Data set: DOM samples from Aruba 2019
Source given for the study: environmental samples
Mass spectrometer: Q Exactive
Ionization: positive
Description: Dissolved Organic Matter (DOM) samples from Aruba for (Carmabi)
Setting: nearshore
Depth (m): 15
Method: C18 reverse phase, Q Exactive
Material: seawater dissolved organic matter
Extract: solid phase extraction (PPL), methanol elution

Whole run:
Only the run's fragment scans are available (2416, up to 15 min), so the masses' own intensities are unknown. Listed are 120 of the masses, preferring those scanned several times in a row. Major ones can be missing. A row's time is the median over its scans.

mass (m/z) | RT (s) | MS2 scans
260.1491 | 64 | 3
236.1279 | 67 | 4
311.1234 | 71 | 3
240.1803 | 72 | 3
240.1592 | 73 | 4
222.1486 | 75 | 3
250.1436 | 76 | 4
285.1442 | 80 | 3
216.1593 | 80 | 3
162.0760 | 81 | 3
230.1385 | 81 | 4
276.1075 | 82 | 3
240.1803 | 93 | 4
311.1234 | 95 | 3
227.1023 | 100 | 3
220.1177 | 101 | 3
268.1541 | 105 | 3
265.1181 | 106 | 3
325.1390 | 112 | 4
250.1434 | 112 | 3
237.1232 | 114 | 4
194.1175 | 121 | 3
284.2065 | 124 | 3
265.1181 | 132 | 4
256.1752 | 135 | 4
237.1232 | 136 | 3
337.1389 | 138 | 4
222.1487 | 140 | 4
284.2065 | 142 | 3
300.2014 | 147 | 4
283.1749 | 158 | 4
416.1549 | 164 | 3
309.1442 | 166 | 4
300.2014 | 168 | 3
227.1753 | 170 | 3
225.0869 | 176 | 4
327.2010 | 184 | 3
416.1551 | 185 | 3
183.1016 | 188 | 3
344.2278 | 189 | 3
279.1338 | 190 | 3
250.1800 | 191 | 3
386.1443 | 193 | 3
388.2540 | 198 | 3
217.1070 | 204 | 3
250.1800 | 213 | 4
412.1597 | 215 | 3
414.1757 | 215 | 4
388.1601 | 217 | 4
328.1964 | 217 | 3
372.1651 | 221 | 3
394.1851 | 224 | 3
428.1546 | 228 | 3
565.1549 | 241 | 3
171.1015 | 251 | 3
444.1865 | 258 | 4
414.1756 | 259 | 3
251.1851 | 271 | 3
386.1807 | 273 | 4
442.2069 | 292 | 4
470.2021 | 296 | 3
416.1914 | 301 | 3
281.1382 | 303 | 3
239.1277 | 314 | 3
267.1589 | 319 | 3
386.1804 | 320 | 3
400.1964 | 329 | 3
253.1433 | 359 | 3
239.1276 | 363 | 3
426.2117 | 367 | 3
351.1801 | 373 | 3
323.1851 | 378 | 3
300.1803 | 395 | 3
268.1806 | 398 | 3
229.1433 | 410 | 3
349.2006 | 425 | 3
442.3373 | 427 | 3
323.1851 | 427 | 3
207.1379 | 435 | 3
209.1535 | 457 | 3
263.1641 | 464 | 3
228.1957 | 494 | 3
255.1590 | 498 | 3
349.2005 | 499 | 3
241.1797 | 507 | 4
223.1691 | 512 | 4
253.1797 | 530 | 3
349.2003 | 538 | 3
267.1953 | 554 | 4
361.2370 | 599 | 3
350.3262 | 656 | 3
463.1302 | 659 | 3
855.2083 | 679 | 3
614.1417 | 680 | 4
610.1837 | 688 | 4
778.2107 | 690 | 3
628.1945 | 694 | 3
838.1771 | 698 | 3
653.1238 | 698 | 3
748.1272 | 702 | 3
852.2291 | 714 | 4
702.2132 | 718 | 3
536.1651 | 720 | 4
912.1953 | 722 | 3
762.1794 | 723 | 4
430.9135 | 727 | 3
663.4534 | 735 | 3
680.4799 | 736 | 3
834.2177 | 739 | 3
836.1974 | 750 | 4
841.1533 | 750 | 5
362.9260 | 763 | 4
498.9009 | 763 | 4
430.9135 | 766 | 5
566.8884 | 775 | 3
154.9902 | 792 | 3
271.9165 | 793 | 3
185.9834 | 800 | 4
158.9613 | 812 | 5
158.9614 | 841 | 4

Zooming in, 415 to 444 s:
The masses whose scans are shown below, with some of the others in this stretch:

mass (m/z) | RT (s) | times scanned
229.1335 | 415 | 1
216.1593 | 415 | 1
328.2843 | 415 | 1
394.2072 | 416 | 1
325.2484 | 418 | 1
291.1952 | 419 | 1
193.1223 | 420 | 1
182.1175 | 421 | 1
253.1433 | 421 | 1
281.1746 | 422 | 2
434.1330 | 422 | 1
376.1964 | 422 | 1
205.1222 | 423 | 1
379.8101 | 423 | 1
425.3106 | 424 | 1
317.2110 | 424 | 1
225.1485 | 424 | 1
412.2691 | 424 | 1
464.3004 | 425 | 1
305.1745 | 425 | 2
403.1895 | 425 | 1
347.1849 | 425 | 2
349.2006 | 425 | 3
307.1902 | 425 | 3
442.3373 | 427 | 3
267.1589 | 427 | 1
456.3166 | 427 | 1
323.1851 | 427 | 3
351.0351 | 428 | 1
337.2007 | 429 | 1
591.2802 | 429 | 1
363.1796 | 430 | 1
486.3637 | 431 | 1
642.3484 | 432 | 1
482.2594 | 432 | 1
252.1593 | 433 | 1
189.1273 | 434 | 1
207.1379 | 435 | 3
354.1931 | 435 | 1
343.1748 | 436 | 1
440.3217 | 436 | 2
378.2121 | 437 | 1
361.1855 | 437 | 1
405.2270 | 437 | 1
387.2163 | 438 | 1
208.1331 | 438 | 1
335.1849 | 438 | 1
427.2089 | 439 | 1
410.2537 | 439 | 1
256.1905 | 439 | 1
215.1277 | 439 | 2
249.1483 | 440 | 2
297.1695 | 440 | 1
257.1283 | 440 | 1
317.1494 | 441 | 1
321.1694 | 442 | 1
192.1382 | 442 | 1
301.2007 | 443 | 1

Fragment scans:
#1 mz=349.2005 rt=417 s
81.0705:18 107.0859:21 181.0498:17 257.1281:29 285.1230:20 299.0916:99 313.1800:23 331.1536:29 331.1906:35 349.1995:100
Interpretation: Ion C20H29O5+, likely [M+H]+ of C20H28O5; structure open.
Annotated peaks: 81.0705: C6H9+; 107.0859: C8H11+; 181.0498: C9H9O4+; 313.1800: C20H25O3+ (loss of 2 H2O); 331.1906: C20H27O4+ (loss of H2O); 349.1995: C20H29O5+ (precursor)

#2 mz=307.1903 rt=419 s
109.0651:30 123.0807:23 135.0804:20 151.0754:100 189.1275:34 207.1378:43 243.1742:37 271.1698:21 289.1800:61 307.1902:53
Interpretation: The ion is C18H27O4+.
Annotated peaks: 109.0651: C7H9O+; 123.0807: C8H11O+; 135.0804: C9H11O+; 151.0754: C9H11O2+; 189.1275: C13H17O+; 207.1378: C13H19O2+; 243.1742: C17H23O+ (loss of CH2O2 + H2O); 271.1698: C18H23O2+ (loss of 2 H2O); 289.1800: C18H25O3+ (loss of H2O); 307.1902: C18H27O4+ (precursor)

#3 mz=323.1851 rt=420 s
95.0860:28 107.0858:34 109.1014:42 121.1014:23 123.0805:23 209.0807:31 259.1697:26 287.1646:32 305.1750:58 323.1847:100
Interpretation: Ion C18H27O5+, likely [M+H]+ of C18H26O5; structure open.
Annotated peaks: 95.0860: C7H11+; 107.0858: C8H11+; 109.1014: C8H13+; 121.1014: C9H13+; 123.0805: C8H11O+; 209.0807: C11H13O4+; 259.1697: C17H23O2+ (loss of CH2O2 + H2O); 287.1646: C18H23O3+ (loss of 2 H2O); 305.1750: C18H25O4+ (loss of H2O); 323.1847: C18H27O5+ (precursor)

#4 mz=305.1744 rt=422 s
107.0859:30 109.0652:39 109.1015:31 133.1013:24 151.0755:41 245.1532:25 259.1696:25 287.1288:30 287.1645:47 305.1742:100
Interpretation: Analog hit: parthenolide | C=C1C(=O)OC2C1CCC(C)=CCCC1(C)OC21 | [M+H]+ | delta +56.0262 | +C3H4O. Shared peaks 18, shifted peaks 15. That gives C18H24O4 ([M+H]+). The link is tentative.
Annotated peaks: 107.0859: C8H11+; 109.0652: C7H9O+; 109.1015: C8H13+; 133.1013: C10H13+; 151.0755: C9H11O2+; 245.1532: C16H21O2+ (loss of C2H4O2); 259.1696: C17H23O2+ (loss of CH2O2); 287.1645: C18H23O3+ (loss of H2O); 305.1742: C18H25O4+ (precursor)

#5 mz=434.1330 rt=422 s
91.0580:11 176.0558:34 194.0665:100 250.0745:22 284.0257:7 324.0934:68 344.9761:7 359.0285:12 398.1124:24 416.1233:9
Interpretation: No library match. Candidate ion formulas, none certain: C14H28NO12S+, score 0.08. Losses from the precursor: 2 H2O to 398.1124.

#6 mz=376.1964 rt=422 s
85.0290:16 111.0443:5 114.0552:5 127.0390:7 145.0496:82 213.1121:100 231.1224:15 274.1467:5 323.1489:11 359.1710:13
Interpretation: Ion C17H30NO8+, likely [M+NH4]+ of C17H26O8; structure open.
Annotated peaks: 85.0290: C4H5O2+; 111.0443: C6H7O2+; 127.0390: C6H7O3+; 145.0496: C6H9O4+; 213.1121: C11H17O4+; 231.1224: C11H19O5+; 323.1489: C17H23O6+ (loss of 2 H2O + NH3); 359.1710: C17H27O8+ (loss of NH3)

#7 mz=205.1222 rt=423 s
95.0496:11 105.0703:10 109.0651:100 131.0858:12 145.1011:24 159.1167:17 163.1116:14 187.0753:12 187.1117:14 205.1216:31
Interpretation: The ion is C13H17O2+.
Annotated peaks: 95.0496: C6H7O+; 105.0703: C8H9+; 109.0651: C7H9O+ (loss of C6H8O); 131.0858: C10H11+ (loss of C3H6O2); 145.1011: C11H13+ (loss of C2H4O2); 159.1167: C12H15+ (loss of CH2O2); 163.1116: C11H15O+ (loss of C2H2O); 187.1117: C13H15O+ (loss of H2O); 205.1216: C13H17O2+ (precursor)

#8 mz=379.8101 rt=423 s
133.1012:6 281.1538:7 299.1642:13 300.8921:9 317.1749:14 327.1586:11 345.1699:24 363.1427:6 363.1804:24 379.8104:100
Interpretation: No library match. No confident formula. Small ions: 133.1012 C10H13+.

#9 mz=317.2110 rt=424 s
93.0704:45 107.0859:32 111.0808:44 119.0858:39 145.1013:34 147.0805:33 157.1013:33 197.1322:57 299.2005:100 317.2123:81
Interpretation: The ion is C20H29O3+.
Annotated peaks: 93.0704: C7H9+; 107.0859: C8H11+; 111.0808: C7H11O+; 119.0858: C9H11+; 145.1013: C11H13+; 147.0805: C10H11O+; 157.1013: C12H13+; 197.1322: C15H17+; 299.2005: C20H27O2+ (loss of H2O); 317.2123: C20H29O3+ (precursor)

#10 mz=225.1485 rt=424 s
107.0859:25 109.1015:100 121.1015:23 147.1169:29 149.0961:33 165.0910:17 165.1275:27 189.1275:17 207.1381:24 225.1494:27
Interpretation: Ion C13H21O3+, likely [M+H]+ of C13H20O3; structure open.
Annotated peaks: 107.0859: C8H11+; 109.1015: C8H13+; 121.1015: C9H13+; 147.1169: C11H15+ (loss of C2H6O3); 149.0961: C10H13O+ (loss of C3H8O2); 165.0910: C10H13O2+ (loss of C3H8O); 165.1275: C11H17O+ (loss of C2H4O2); 189.1275: C13H17O+ (loss of 2 H2O); 207.1381: C13H19O2+ (loss of H2O); 225.1494: C13H21O3+ (precursor)

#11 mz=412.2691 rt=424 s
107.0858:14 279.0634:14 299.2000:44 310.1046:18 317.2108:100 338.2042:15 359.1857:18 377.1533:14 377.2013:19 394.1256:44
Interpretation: Ion C22H38NO6+, likely [M+NH4]+ of C22H34O6; structure open.
Annotated peaks: 107.0858: C8H11+; 317.2108: C20H29O3+

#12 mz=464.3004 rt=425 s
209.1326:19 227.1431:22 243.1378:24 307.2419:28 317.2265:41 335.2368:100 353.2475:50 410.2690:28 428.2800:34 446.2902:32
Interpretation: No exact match. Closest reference: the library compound, CC(CCC(=O)OCCN)C1CCC2C3C(O)CC4CC(O)CCC4(C)C3CC(=O)C12C ([M+H]+ 450.3214), shifted by +13.9793 (+O -H2). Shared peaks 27, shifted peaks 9. So [M+H]+ of C26H41NO6. Suggests CH2 oxidized to a carbonyl. Treat the relationship as a lead only.
Annotated peaks: 227.1431: C16H19O+; 243.1378: C16H19O2+; 307.2419: C23H31+; 317.2265: C24H29+; 335.2368: C24H31O+; 353.2475: C24H33O2+; 410.2690: C26H36NO3+ (loss of 3 H2O); 428.2800: C26H38NO4+ (loss of 2 H2O); 446.2902: C26H40NO5+ (loss of H2O)

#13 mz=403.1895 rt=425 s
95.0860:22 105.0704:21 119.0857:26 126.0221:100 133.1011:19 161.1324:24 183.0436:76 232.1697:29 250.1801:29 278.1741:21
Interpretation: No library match. Candidate ion formulas, none certain: C18H31N2O6S+, score 0.53. Assuming C18H31N2O6S+: fragments: 250.1801 C15H24NO2+, 232.1697 C15H22NO+, 161.1324 C12H17+, 133.1011 C10H13+, 126.0221 C2H8NO3S+, 119.0857 C9H11+, 105.0704 C8H9+, 95.0860 C7H11+.

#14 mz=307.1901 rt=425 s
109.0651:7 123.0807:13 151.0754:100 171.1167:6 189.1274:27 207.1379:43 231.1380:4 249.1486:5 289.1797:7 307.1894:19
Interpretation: The ion is C18H27O4+.
Annotated peaks: 109.0651: C7H9O+; 123.0807: C8H11O+; 151.0754: C9H11O2+; 171.1167: C13H15+; 189.1274: C13H17O+; 207.1379: C13H19O2+; 249.1486: C15H21O3+ (loss of C3H6O); 289.1797: C18H25O3+ (loss of H2O); 307.1894: C18H27O4+ (precursor)

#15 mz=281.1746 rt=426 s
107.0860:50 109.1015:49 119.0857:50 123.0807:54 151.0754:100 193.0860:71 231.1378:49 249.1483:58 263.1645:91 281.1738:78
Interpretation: The ion is C16H25O4+.
Annotated peaks: 107.0860: C8H11+; 109.1015: C8H13+; 119.0857: C9H11+; 123.0807: C8H11O+; 151.0754: C9H11O2+; 193.0860: C11H13O3+ (loss of C5H12O); 231.1378: C15H19O2+; 249.1483: C15H21O3+ (loss of CH4O); 263.1645: C16H23O3+ (loss of H2O); 281.1738: C16H25O4+ (precursor)

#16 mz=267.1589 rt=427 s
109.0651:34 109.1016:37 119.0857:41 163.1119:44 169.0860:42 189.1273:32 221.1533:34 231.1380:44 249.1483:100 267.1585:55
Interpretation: The ion is C15H23O4+.
Annotated peaks: 109.0651: C7H9O+; 109.1016: C8H13+; 119.0857: C9H11+; 163.1119: C11H15O+; 169.0860: C9H13O3+ (loss of C6H10O); 189.1273: C13H17O+ (loss of C2H6O3); 221.1533: C14H21O2+ (loss of CH2O2); 231.1380: C15H19O2+ (loss of 2 H2O); 249.1483: C15H21O3+ (loss of H2O); 267.1585: C15H23O4+ (precursor)

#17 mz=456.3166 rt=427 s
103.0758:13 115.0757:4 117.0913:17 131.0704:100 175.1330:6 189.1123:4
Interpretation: Ion C21H46NO9+, likely [M+NH4]+ of C21H42O9; structure open. Likely class: Organooxygen compounds.
Candidates for C21H42O9 [M+NH4]+, with the chance of each: CC(O)COC(C)COC(C)COC(C)COC(C)COC(C)COC(C)C(=O)O (in silico), p=0.19; CC(O)COC(C)COC(C)COC(C)COC(C)COC(C)COCCC(=O)O, p=0.08; not listed, p=0.73
Annotated peaks: 103.0758: C5H11O2+; 117.0913: C6H13O2+; 131.0704: C6H11O3+; 175.1330: C9H19O3+

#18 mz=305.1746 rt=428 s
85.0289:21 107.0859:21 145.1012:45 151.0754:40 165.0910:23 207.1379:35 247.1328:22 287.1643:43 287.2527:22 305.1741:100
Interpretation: The ion is C18H25O4+.
Annotated peaks: 85.0289: C4H5O2+; 107.0859: C8H11+; 145.1012: C11H13+; 151.0754: C9H11O2+; 165.0910: C10H13O2+; 207.1379: C13H19O2+ (loss of C5H6O2); 247.1328: C15H19O3+ (loss of C3H6O); 287.1643: C18H23O3+ (loss of H2O); 305.1741: C18H25O4+ (precursor)

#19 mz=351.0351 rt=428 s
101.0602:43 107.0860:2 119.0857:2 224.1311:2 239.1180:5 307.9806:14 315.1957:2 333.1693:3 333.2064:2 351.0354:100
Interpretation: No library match. Candidate ion formulas, none certain: C16H15O5S2+, score 0.72; C18H14Cl2FO2+, score 0.26. If right, neutral C16H14O5S2, [M+H]+. Assuming C16H15O5S2+: peaks explained: 119.0857 C9H11+, 107.0860 C8H11+, 101.0602 C5H9O2+.

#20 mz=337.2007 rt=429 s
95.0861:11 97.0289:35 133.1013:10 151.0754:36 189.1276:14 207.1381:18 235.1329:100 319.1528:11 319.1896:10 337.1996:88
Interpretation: The ion is C19H29O5+.
Annotated peaks: 95.0861: C7H11+; 97.0289: C5H5O2+; 133.1013: C10H13+; 151.0754: C9H11O2+; 189.1276: C13H17O+; 207.1381: C13H19O2+; 235.1329: C14H19O3+; 337.1996: C19H29O5+ (precursor)

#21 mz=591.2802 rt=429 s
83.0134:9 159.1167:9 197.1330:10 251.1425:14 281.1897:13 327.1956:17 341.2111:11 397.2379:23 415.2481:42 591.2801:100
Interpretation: Ion C31H43O11+, likely [M+H]+ of C31H42O11; structure open.
Annotated peaks: 83.0134: C4H3O2+; 159.1167: C12H15+; 197.1330: C15H17+; 251.1425: C18H19O+; 281.1897: C20H25O+; 327.1956: C21H27O3+; 341.2111: C22H29O3+; 397.2379: C25H33O4+; 415.2481: C25H35O5+; 591.2801: C31H43O11+ (precursor)

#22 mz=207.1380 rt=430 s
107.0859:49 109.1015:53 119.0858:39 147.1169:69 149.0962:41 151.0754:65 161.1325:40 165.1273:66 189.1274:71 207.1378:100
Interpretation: The ion is C13H19O2+.
Annotated peaks: 107.0859: C8H11+; 109.1015: C8H13+ (loss of C5H6O2); 119.0858: C9H11+ (loss of C4H8O2); 147.1169: C11H15+ (loss of C2H4O2); 149.0962: C10H13O+ (loss of C3H6O); 151.0754: C9H11O2+ (loss of C4H8); 161.1325: C12H17+ (loss of CH2O2); 165.1273: C11H17O+ (loss of C2H2O); 189.1274: C13H17O+ (loss of H2O); 207.1378: C13H19O2+ (precursor)

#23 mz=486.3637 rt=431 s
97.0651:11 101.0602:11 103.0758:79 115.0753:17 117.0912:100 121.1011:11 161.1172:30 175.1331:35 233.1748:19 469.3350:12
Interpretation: Ion C23H52NO9+, likely [M+NH4]+ of C23H48O9; structure open.
Candidates for C23H48O9 [M+NH4]+, with the chance of each: CC(O)COC(C)COC(C)COC(C)COC(C)COC(C)COC(C)COCCO (in silico), p=0.06; CC(CO)OCC(C)OCC(C)OCC(C)OCC(C)OCC(C)OCC(C)OCCO (in silico), p=0.05; not listed, p=0.89
Annotated peaks: 97.0651: C6H9O+; 101.0602: C5H9O2+; 103.0758: C5H11O2+; 115.0753: C6H11O2+; 117.0912: C6H13O2+; 121.1011: C9H13+; 161.1172: C8H17O3+; 175.1331: C9H19O3+; 233.1748: C12H25O4+

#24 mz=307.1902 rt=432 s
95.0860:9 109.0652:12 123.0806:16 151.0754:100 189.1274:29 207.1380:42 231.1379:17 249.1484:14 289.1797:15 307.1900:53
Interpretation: The ion is C18H27O4+.
Annotated peaks: 95.0860: C7H11+; 109.0652: C7H9O+; 123.0806: C8H11O+; 151.0754: C9H11O2+; 189.1274: C13H17O+; 207.1380: C13H19O2+; 231.1379: C15H19O2+ (loss of C3H8O2); 249.1484: C15H21O3+ (loss of C3H6O); 289.1797: C18H25O3+ (loss of H2O); 307.1900: C18H27O4+ (precursor)

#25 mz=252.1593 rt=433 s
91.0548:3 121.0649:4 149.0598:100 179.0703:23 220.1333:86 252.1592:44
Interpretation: Ion C14H22NO3+, likely [M+H]+ of C14H21NO3; structure open. Likely class: Benzene and substituted derivatives.
Candidates for C14H21NO3 [M+H]+, with the chance of each: CCN(CC)C(=O)c1cccc(C(OC)OC)c1 (in silico), p=0.14; N,N-diethyl-4-methoxy-3-(methoxymethyl)benzamide, CCN(CC)C(=O)c1ccc(OC)c(COC)c1, p=0.04; not listed, p=0.82
Annotated peaks: 149.0598: C9H9O2+; 179.0703: C10H11O3+ (loss of C4H11N); 220.1333: C13H18NO2+ (loss of CH4O); 252.1592: C14H22NO3+ (precursor)

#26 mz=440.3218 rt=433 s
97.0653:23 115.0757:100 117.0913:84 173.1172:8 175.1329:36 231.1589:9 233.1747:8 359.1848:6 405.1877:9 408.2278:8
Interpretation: Ion C21H46NO8+, likely [M+NH4]+ of C21H42O8; structure open. Likely class: Organooxygen compounds.
Annotated peaks: 97.0653: C6H9O+; 115.0757: C6H11O2+; 117.0913: C6H13O2+; 173.1172: C9H17O3+; 175.1329: C9H19O3+; 231.1589: C12H23O4+; 233.1747: C12H25O4+

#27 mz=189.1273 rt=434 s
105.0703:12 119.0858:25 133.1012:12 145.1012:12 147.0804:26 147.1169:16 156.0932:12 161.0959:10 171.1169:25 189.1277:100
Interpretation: The ion is C13H17O+.
Annotated peaks: 105.0703: C8H9+ (loss of C5H8O); 119.0858: C9H11+ (loss of C4H6O); 133.1012: C10H13+ (loss of C3H4O); 145.1012: C11H13+ (loss of C2H4O); 147.0804: C10H11O+ (loss of C3H6); 147.1169: C11H15+ (loss of C2H2O); 156.0932: C12H12+•; 161.0959: C11H13O+ (loss of C2H4); 171.1169: C13H15+ (loss of H2O); 189.1277: C13H17O+ (precursor)

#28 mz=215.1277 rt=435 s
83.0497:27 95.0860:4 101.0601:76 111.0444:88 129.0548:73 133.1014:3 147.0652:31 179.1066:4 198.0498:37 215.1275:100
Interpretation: The ion is C11H19O4+.
Annotated peaks: 83.0497: C5H7O+; 95.0860: C7H11+; 101.0601: C5H9O2+; 111.0444: C6H7O2+; 129.0548: C6H9O3+ (loss of C5H10O); 147.0652: C6H11O4+ (loss of C5H8); 179.1066: C11H15O2+ (loss of 2 H2O); 215.1275: C11H19O4+ (precursor)

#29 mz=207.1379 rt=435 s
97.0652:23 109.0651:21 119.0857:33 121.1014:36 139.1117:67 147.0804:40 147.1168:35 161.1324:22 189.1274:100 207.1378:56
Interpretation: The ion is C13H19O2+.
Annotated peaks: 97.0652: C6H9O+; 109.0651: C7H9O+ (loss of C6H10O); 119.0857: C9H11+ (loss of C4H8O2); 121.1014: C9H13+ (loss of C4H6O2); 139.1117: C9H15O+ (loss of C4H4O); 147.0804: C10H11O+ (loss of C3H8O); 147.1168: C11H15+ (loss of C2H4O2); 161.1324: C12H17+ (loss of CH2O2); 189.1274: C13H17O+ (loss of H2O); 207.1378: C13H19O2+ (precursor)

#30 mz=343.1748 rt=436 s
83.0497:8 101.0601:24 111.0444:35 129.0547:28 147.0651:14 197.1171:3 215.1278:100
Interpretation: The ion is C17H27O7+.
Annotated peaks: 83.0497: C5H7O+; 101.0601: C5H9O2+; 111.0444: C6H7O2+; 129.0547: C6H9O3+; 147.0651: C6H11O4+; 215.1278: C11H19O4+

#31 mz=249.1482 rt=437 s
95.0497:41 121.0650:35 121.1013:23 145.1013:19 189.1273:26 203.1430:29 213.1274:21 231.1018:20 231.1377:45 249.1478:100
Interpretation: Ion C15H21O3+, likely [M+H]+ of C15H20O3; structure open. Likely class: Prenol lipids.
Annotated peaks: 95.0497: C6H7O+; 121.0650: C8H9O+; 121.1013: C9H13+; 145.1013: C11H13+; 189.1273: C13H17O+ (loss of C2H4O2); 203.1430: C14H19O+ (loss of CH2O2); 213.1274: C15H17O+ (loss of 2 H2O); 231.1377: C15H19O2+ (loss of H2O); 249.1478: C15H21O3+ (precursor)

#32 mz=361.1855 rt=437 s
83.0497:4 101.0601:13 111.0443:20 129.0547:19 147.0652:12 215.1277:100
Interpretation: Ion C17H29O8+, likely [M+H]+ of C17H28O8; structure open. Likely class: Carboxylic acids and derivatives.
Candidates for C17H28O8 [M+H]+, with the chance of each: CC(C)(COC(=O)CCCCC(=O)O)COC(=O)CCCCC(=O)O, p=0.46; 6-[5-(5-carboxypentanoyloxy)pentoxy]-6-oxohexanoic acid, O=C(O)CCCCC(=O)OCCCCCOC(=O)CCCCC(=O)O, p=0.10; 6-[3-(5-carboxypentanoyloxy)pentoxy]-6-oxohexanoic acid, CCC(CCOC(=O)CCCCC(=O)O)OC(=O)CCCCC(=O)O, p=0.09; 6-[2-(5-carboxypentanoyloxy)pentoxy]-6-oxohexanoic acid, CCCC(COC(=O)CCCCC(=O)O)OC(=O)CCCCC(=O)O, p=0.05; 6-[4-(5-carboxypentanoyloxy)pentoxy]-6-oxohexanoic acid, CC(CCCOC(=O)CCCCC(=O)O)OC(=O)CCCCC(=O)O, p=0.04; not listed, p=0.26
Annotated peaks: 83.0497: C5H7O+; 101.0601: C5H9O2+; 111.0443: C6H7O2+; 129.0547: C6H9O3+; 147.0652: C6H11O4+; 215.1277: C11H19O4+

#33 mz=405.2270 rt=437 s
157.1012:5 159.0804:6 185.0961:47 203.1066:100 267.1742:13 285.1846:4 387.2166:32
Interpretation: The ion is C23H33O6+.
Annotated peaks: 157.1012: C12H13+; 159.0804: C11H11O+; 185.0961: C13H13O+; 203.1066: C13H15O2+; 267.1742: C19H23O+; 285.1846: C19H25O2+; 387.2166: C23H31O5+ (loss of H2O)

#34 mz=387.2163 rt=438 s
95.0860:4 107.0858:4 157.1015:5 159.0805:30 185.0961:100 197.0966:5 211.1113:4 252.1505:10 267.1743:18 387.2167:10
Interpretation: The ion is C23H31O5+.
Annotated peaks: 95.0860: C7H11+; 107.0858: C8H11+; 157.1015: C12H13+; 159.0805: C11H11O+; 185.0961: C13H13O+; 197.0966: C14H13O+; 252.1505: C18H20O+•; 267.1743: C19H23O+; 387.2167: C23H31O5+ (precursor)

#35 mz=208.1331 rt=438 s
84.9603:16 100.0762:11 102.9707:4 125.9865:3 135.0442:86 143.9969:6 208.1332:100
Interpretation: The ion is C12H18NO2+. Likely class: Benzene and substituted derivatives.
Annotated peaks: 100.0762: C5H10NO+; 135.0442: C8H7O2+ (loss of C4H11N); 208.1332: C12H18NO2+ (precursor)

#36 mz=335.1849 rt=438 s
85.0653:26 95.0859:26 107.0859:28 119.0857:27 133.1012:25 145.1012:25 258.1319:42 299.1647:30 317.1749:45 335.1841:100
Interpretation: The ion is C19H27O5+.
Annotated peaks: 85.0653: C5H9O+; 95.0859: C7H11+; 107.0859: C8H11+; 119.0857: C9H11+; 133.1012: C10H13+; 145.1012: C11H13+; 299.1647: C19H23O3+ (loss of 2 H2O); 317.1749: C19H25O4+ (loss of H2O); 335.1841: C19H27O5+ (precursor)

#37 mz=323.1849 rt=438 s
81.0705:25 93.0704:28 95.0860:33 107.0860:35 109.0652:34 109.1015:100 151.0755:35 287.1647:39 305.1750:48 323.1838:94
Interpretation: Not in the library, but it fragments like Verrucarol (CC1=CC2OC3CC(O)C(C)(C2(CO)CC1)C31CO1) offset by +56.0262 = +C3H4O. (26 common, 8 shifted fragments) That gives C18H26O5 ([M+H]+). The link is tentative.
Annotated peaks: 81.0705: C6H9+; 93.0704: C7H9+; 95.0860: C7H11+; 107.0860: C8H11+; 109.0652: C7H9O+; 109.1015: C8H13+; 151.0755: C9H11O2+; 287.1647: C18H23O3+ (loss of 2 H2O); 305.1750: C18H25O4+ (loss of H2O); 323.1838: C18H27O5+ (precursor)

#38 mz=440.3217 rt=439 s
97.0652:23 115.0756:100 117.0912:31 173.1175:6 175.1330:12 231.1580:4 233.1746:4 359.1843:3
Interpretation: Ion C21H46NO8+, likely [M+NH4]+ of C21H42O8; structure open. Likely class: Organooxygen compounds.
Annotated peaks: 97.0652: C6H9O+; 115.0756: C6H11O2+; 117.0912: C6H13O2+; 173.1175: C9H17O3+; 175.1330: C9H19O3+

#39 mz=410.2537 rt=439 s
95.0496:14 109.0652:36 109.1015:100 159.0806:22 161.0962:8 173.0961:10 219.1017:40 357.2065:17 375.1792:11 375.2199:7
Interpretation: Ion C22H36NO6+, likely [M+NH4]+ of C22H32O6; structure open.
Annotated peaks: 95.0496: C6H7O+; 109.0652: C7H9O+; 109.1015: C8H13+; 159.0806: C11H11O+; 161.0962: C11H13O+; 173.0961: C12H13O+; 219.1017: C13H15O3+; 357.2065: C22H29O4+ (loss of 2 H2O + NH3)

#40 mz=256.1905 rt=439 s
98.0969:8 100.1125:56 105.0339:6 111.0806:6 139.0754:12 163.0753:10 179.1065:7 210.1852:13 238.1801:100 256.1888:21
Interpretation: Ion C14H26NO3+, likely [M+H]+ of C14H25NO3; structure open.
Annotated peaks: 98.0969: C6H12N+; 100.1125: C6H14N+; 105.0339: C7H5O+; 111.0806: C7H11O+; 139.0754: C8H11O2+; 179.1065: C11H15O2+; 210.1852: C13H24NO+ (loss of CH2O2); 238.1801: C14H24NO2+ (loss of H2O); 256.1888: C14H26NO3+ (precursor)

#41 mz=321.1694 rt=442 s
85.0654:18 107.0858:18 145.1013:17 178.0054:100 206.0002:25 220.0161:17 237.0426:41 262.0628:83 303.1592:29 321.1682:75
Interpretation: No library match. No confident formula. Losses from the precursor: H2O to 303.1592. Small ions: 145.1013 C11H13+, 107.0858 C8H11+, 85.0654 C5H9O+.

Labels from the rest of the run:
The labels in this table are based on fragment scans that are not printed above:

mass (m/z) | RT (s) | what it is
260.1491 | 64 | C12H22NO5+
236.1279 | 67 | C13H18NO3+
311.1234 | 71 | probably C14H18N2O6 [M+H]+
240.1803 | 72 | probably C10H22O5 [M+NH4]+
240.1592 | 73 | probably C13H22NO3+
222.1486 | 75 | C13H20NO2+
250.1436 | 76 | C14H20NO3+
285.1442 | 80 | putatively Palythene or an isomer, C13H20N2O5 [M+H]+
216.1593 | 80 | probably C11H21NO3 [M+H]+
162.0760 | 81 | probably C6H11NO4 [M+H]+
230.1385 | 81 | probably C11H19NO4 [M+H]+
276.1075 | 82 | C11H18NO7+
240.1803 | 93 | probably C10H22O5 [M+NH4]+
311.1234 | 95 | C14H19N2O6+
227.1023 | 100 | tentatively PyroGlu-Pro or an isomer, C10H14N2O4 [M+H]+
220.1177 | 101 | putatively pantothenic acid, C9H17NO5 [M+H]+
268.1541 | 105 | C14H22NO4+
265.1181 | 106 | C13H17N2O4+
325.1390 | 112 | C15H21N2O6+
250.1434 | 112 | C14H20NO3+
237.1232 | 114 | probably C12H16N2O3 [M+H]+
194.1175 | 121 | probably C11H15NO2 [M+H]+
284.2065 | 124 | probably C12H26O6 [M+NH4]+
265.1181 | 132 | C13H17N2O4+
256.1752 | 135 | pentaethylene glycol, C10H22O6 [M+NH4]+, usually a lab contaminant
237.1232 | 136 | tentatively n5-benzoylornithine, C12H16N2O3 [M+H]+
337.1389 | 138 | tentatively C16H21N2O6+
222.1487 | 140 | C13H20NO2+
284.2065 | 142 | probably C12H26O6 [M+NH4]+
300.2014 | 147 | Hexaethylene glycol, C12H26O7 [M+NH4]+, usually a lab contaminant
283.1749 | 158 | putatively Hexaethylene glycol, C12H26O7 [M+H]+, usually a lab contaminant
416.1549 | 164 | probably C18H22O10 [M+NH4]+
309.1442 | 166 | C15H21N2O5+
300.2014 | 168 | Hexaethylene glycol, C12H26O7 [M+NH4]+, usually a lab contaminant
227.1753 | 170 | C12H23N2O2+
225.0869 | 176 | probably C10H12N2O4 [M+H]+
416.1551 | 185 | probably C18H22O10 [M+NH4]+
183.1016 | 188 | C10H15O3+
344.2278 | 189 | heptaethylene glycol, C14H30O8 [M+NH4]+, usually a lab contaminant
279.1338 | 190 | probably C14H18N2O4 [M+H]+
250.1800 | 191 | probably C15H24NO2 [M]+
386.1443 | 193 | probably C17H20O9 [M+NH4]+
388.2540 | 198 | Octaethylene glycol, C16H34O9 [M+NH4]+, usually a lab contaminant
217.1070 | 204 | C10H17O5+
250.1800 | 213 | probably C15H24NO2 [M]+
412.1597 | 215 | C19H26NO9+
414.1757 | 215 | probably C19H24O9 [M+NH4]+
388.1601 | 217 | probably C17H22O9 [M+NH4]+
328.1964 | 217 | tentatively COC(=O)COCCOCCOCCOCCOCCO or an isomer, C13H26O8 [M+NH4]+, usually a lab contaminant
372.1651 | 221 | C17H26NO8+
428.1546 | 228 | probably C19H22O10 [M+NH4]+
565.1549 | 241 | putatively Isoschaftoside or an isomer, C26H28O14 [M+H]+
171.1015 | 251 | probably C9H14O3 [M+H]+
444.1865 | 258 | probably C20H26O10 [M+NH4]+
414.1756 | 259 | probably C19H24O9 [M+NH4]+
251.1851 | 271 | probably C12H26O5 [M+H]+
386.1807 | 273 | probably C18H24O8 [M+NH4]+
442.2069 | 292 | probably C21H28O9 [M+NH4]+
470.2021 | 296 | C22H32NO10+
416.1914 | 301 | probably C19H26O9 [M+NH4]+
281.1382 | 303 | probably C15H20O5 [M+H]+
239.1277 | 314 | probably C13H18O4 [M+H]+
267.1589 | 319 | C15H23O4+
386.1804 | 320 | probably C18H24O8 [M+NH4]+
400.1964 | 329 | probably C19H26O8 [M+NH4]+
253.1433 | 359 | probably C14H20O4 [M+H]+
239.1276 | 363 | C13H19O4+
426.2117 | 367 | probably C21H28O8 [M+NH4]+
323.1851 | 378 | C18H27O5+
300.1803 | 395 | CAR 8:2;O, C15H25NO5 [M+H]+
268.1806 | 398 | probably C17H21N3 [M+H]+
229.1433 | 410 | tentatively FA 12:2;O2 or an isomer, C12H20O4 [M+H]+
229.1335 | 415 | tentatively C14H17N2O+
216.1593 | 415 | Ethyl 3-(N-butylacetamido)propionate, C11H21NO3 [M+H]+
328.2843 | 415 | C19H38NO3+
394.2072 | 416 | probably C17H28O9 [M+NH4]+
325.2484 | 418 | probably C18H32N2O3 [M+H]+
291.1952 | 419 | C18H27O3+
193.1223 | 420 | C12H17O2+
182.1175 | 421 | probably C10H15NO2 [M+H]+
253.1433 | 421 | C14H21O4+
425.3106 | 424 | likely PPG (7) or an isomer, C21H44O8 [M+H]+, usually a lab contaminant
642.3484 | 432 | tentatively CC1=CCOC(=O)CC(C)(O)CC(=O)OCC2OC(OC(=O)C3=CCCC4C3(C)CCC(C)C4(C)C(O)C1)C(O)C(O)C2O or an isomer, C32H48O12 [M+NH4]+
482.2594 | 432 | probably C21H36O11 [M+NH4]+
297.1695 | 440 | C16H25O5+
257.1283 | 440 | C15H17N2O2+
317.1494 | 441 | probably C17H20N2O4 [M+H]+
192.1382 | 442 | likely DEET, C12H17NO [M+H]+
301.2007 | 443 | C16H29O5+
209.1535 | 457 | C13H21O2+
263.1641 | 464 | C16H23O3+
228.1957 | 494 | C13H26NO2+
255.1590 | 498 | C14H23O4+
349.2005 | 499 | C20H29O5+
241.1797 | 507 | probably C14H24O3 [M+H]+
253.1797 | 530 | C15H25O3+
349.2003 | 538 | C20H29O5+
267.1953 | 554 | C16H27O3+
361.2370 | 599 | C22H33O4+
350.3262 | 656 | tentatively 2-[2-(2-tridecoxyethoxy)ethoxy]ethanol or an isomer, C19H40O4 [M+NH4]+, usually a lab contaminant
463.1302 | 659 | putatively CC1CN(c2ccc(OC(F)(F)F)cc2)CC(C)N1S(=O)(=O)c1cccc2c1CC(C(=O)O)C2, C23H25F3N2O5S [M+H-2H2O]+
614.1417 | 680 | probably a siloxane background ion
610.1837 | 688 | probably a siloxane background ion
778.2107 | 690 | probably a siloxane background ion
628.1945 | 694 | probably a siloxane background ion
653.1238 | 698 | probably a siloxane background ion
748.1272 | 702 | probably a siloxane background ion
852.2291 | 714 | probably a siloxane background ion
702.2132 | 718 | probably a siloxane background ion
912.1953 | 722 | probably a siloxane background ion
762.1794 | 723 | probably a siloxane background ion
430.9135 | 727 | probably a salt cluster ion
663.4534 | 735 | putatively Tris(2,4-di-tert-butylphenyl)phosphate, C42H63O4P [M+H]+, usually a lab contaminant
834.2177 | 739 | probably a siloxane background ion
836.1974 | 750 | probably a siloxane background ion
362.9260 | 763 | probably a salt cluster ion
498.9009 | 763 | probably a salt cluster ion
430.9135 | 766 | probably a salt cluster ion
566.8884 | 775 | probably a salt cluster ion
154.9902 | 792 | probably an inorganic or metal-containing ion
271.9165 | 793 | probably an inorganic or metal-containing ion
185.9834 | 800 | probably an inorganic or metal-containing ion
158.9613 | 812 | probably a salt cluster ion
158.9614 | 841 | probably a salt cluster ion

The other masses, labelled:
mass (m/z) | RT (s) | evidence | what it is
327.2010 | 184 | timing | probably [M+H]+ of the molecule that gives 344.2278 (heptaethylene glycol), usually a lab contaminant
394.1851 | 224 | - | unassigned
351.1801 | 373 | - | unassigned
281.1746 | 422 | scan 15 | C16H25O4+
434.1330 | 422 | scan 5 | unassigned
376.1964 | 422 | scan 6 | probably C17H26O8 [M+NH4]+
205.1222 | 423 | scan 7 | C13H17O2+
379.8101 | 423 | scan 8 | unassigned
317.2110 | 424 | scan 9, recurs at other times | C20H29O3+ (perhaps background, or a peak's tail)
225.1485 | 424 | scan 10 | probably C13H20O3 [M+H]+
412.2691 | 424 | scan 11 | probably C22H34O6 [M+NH4]+
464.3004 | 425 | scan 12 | probably C26H41NO6 [M+H]+
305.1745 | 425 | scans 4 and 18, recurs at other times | probably C18H24O4 [M+H]+ (perhaps background, or a peak's tail)
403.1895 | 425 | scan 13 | unassigned
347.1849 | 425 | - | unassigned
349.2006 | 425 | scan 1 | probably C20H28O5 [M+H]+
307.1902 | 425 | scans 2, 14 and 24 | C18H27O4+
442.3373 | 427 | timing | probably [M+NH4]+ of the molecule that gives 425.3106 (likely PPG (7) or an isomer), usually a lab contaminant
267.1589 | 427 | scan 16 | C15H23O4+
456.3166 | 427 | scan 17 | probably C21H42O9 [M+NH4]+
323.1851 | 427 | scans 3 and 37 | probably C18H26O5 [M+H]+
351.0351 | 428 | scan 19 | unassigned
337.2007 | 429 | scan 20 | C19H29O5+
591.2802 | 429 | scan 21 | probably C31H42O11 [M+H]+
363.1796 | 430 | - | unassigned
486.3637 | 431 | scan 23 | probably C23H48O9 [M+NH4]+
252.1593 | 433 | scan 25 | probably C14H21NO3 [M+H]+
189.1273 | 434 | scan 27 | C13H17O+
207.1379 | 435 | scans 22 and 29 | C13H19O2+
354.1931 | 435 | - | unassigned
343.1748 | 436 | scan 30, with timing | probably [M+H-H2O]+ of the molecule that gives 361.1855 (C17H28O8)
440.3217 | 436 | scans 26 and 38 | probably C21H42O8 [M+NH4]+
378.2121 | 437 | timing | probably [M+NH4]+ of the molecule that gives 361.1855 (C17H28O8)
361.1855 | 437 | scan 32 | probably C17H28O8 [M+H]+
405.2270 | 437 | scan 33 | C23H33O6+
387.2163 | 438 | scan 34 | C23H31O5+
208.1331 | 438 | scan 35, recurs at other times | C12H18NO2+ (perhaps background, or a peak's tail)
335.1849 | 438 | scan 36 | C19H27O5+
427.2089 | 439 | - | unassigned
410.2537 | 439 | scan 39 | probably C22H32O6 [M+NH4]+
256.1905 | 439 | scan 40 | probably C14H25NO3 [M+H]+
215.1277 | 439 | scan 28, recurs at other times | C11H19O4+ (perhaps background, or a peak's tail)
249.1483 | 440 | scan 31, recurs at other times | probably C15H20O3 [M+H]+ (perhaps background, or a peak's tail)
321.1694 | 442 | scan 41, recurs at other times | unassigned (perhaps background, or a peak's tail)
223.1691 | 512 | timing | probably [M+H-H2O]+ of the molecule that gives 241.1797 (C14H24O3)
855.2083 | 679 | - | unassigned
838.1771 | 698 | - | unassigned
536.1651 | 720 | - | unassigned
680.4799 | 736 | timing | probably [M+NH4]+ of the molecule that gives 663.4534 (putatively Tris(2,4-di-tert-butylphenyl)phosphate), usually a lab contaminant
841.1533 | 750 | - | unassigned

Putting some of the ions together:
- At 189 s, 2 masses probably come from one molecule, heptaethylene glycol (C14H30O8), usually a lab contaminant: 344.2278 [M+NH4]+ and 327.2010 [M+H]+.
- At 424 s, 2 masses probably come from one molecule, likely PPG (7) or an isomer (C21H44O8), usually a lab contaminant: 425.3106 [M+H]+ and 442.3373 [M+NH4]+.
- At 437 s, 3 masses probably come from one molecule, C17H28O8: 361.1855 [M+H]+, 378.2121 [M+NH4]+ and 343.1748 [M+H-H2O]+.
- At 507 s, 2 masses probably come from one molecule, C14H24O3: 241.1797 [M+H]+ and 223.1691 [M+H-H2O]+.
- At 735 s, 2 masses probably come from one molecule, putatively Tris(2,4-di-tert-butylphenyl)phosphate (C42H63O4P), usually a lab contaminant: 663.4534 [M+H]+ and 680.4799 [M+NH4]+.